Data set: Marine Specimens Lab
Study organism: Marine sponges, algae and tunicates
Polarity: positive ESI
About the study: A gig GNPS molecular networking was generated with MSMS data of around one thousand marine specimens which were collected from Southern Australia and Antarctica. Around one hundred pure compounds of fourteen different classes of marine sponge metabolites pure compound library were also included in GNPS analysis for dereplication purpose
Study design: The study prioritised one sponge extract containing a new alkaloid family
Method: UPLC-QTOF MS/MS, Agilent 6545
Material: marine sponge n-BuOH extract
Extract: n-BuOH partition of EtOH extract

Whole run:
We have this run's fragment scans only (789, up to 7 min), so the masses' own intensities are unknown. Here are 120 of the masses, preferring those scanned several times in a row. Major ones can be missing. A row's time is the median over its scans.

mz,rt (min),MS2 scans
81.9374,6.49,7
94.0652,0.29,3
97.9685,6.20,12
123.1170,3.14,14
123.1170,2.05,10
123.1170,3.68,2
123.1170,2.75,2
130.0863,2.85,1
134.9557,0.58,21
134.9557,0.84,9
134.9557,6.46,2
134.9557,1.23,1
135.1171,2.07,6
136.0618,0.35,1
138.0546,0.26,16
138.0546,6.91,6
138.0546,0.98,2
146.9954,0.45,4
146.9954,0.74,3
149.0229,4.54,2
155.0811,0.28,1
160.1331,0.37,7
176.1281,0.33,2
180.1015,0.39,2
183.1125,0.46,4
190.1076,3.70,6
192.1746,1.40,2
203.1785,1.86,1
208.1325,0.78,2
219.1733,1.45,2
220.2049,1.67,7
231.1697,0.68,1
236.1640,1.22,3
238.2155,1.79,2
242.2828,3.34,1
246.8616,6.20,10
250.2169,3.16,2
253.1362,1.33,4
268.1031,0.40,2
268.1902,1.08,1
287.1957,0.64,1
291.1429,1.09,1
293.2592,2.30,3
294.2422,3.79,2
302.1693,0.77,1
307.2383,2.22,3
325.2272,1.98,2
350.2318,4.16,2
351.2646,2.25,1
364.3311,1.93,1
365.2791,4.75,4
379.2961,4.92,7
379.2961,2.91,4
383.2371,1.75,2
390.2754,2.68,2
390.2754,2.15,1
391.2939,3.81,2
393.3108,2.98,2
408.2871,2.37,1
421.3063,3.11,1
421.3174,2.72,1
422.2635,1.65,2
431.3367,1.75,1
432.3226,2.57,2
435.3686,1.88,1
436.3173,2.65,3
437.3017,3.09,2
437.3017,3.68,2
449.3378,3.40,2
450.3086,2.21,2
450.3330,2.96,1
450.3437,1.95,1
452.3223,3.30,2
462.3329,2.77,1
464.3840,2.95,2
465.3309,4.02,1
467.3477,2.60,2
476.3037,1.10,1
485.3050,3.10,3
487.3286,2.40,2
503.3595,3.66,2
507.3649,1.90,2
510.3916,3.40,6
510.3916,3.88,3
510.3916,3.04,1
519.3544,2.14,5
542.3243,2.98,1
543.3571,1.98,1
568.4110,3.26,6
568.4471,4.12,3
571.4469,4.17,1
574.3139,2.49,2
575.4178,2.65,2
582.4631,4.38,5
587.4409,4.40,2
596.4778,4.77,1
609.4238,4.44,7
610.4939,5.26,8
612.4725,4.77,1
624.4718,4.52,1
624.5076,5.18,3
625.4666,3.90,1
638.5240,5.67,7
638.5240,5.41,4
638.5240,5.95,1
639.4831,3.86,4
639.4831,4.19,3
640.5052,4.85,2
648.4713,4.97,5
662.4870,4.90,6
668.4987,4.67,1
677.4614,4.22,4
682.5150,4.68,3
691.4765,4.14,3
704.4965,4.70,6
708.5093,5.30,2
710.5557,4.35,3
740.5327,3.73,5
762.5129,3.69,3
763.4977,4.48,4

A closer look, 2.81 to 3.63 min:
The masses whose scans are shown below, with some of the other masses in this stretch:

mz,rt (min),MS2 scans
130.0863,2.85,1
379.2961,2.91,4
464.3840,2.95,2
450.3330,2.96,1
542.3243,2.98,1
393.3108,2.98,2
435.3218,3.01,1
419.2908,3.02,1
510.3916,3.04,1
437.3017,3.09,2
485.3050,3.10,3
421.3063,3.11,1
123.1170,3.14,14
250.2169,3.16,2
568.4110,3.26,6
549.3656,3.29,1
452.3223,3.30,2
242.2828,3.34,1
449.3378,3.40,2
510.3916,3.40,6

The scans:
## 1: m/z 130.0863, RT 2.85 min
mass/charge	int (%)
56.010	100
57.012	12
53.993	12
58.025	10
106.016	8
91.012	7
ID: Best ion formula, uncertain: C6H12NO2+. Some main peaks are unassigned, so the spectrum may be mixed.

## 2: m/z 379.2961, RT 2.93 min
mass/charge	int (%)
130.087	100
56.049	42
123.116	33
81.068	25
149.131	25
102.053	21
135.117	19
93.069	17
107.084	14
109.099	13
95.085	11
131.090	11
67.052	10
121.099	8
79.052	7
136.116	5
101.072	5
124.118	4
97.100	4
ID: Best ion formula, uncertain: C22H39N2O3+.
Annotated peaks: m/z 56.049 C3H6N+; m/z 93.069 C7H9+; m/z 95.085 C7H11+; m/z 97.100 C7H13+; m/z 101.072 C4H9N2O+; m/z 107.084 C8H11+; m/z 123.116 C9H15+; m/z 130.087 C6H12NO2+; m/z 135.117 C10H15+; m/z 149.131 C11H17+

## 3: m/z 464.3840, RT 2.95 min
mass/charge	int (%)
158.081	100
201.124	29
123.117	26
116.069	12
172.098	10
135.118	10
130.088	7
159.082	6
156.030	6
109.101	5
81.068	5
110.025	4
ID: Fragments with one fitting formula: 135.118 C10H15+, 123.117 C9H15+, 116.069 C5H10NO2+. Ranked ion formulas (unconfirmed): C27H50N3O3+ 0.32; C25H55NO4P+ 0.09. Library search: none.

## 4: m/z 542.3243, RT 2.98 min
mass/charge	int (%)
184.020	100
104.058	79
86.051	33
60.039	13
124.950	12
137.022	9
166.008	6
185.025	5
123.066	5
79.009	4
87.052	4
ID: The ion is C28H49NO7P+. A better scan would help confirm this. Some main peaks are unassigned, so the spectrum may be mixed.

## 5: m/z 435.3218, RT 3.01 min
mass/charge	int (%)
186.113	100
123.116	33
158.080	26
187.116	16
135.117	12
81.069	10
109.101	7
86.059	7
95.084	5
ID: Fragments with one fitting formula: 135.117 C10H15+, 109.101 C8H13+, 86.059 C4H8NO+. Ranked ion formulas (unconfirmed): C25H43N2O4+ 0.18. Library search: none.

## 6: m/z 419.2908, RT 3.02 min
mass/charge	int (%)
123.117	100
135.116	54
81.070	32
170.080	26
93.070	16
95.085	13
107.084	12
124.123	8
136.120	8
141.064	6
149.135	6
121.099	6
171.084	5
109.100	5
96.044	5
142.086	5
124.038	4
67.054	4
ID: Fragments with one fitting formula: 123.117 C9H15+, 93.070 C7H9+. Formula: undetermined. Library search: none.

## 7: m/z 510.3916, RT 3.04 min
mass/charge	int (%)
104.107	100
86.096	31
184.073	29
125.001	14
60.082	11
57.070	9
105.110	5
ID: [M+H]+ of LPC O-18:0, C26H56NO6P; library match, given at the level the spectrum supports. Belongs to ether lysophosphatidylcholine.
Annotated peaks: m/z 57.070 C4H9+; m/z 86.096 C5H12N+; m/z 104.107 C5H14NO+; m/z 125.001 C2H6O4P+; m/z 184.073 C5H15NO4P+

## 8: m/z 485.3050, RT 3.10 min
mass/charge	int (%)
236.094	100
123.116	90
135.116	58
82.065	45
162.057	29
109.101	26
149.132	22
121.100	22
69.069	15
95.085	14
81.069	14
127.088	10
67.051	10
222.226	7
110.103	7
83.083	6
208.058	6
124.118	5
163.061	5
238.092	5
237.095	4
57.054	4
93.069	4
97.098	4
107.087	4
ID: Fragments with one fitting formula: 127.088 C6H11N2O+, 109.101 C8H13+, 69.069 C5H9+. Formula: undetermined. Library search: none.

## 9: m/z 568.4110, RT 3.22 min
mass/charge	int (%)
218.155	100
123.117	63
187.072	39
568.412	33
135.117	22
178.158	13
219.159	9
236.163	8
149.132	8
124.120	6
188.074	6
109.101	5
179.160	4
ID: Fragments with one fitting formula: 135.117 C10H15+, 123.117 C9H15+. Formula: undetermined. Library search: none.

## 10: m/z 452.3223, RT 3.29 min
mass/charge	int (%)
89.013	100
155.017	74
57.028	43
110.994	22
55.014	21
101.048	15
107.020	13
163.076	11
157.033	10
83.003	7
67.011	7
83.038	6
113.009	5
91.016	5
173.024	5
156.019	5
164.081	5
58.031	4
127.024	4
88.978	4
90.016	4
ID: Best ion formula, uncertain: C22H46NO8+. A better scan would help confirm this. Some main peaks are unassigned, so the spectrum may be mixed.

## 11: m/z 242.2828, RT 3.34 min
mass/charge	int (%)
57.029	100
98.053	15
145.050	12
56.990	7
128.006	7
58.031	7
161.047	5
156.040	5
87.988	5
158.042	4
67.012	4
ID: Best ion formula, uncertain: C16H36N+. Some main peaks are unassigned, so the spectrum may be mixed.

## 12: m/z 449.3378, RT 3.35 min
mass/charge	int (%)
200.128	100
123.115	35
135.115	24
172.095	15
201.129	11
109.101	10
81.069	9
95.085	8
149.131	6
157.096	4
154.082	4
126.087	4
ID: Ranked ion formulas (unconfirmed): C26H45N2O4+ 0.17. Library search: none.

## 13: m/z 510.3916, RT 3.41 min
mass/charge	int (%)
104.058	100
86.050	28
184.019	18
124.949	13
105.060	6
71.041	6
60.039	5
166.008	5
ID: The ion is C26H57NO6P+. A better scan would help confirm this. Some main peaks are unassigned, so the spectrum may be mixed.

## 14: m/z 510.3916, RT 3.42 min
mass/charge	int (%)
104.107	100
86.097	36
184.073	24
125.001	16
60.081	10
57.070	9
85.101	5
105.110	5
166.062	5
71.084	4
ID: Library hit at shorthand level: LPC O-18:0 | C26H56NO6P | [M+H]+. Belongs to ether lysophosphatidylcholine.
Annotated peaks: m/z 57.070 C4H9+; m/z 60.081 C3H10N+; m/z 85.101 C6H13+; m/z 86.097 C5H12N+; m/z 104.107 C5H14NO+; m/z 125.001 C2H6O4P+; m/z 184.073 C5H15NO4P+

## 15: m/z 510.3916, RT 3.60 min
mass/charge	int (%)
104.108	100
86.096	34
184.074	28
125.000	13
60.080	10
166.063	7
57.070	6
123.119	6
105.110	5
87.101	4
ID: Lipid LPC O-18:0 (C26H56NO6P, [M+H]+), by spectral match. Compound class: ether lysophosphatidylcholine.
Annotated peaks: m/z 57.070 C4H9+; m/z 60.080 C3H10N+; m/z 86.096 C5H12N+; m/z 104.108 C5H14NO+; m/z 125.000 C2H6O4P+

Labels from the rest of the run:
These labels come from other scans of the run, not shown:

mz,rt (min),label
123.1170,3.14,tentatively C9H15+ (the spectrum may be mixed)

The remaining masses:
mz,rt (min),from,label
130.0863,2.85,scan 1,tentatively C6H12NO2+ (the spectrum may be mixed)
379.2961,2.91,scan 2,tentatively C22H39N2O3+
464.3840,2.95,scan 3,unassigned
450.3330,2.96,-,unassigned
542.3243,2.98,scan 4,probably C28H49NO7P+ (the spectrum may be mixed)
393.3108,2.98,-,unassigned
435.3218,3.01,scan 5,unassigned
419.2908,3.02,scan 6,unassigned
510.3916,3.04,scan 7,"putatively LPC O-18:0, C26H56NO6P [M+H]+"
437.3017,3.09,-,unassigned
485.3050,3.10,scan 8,unassigned
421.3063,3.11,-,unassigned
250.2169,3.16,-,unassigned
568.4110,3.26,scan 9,unassigned
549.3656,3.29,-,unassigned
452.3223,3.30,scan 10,tentatively C22H46NO8+ (the spectrum may be mixed)
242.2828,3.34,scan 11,tentatively C16H36N+ (the spectrum may be mixed)
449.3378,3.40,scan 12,unassigned
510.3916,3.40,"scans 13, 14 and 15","putatively LPC O-18:0, C26H56NO6P [M+H]+"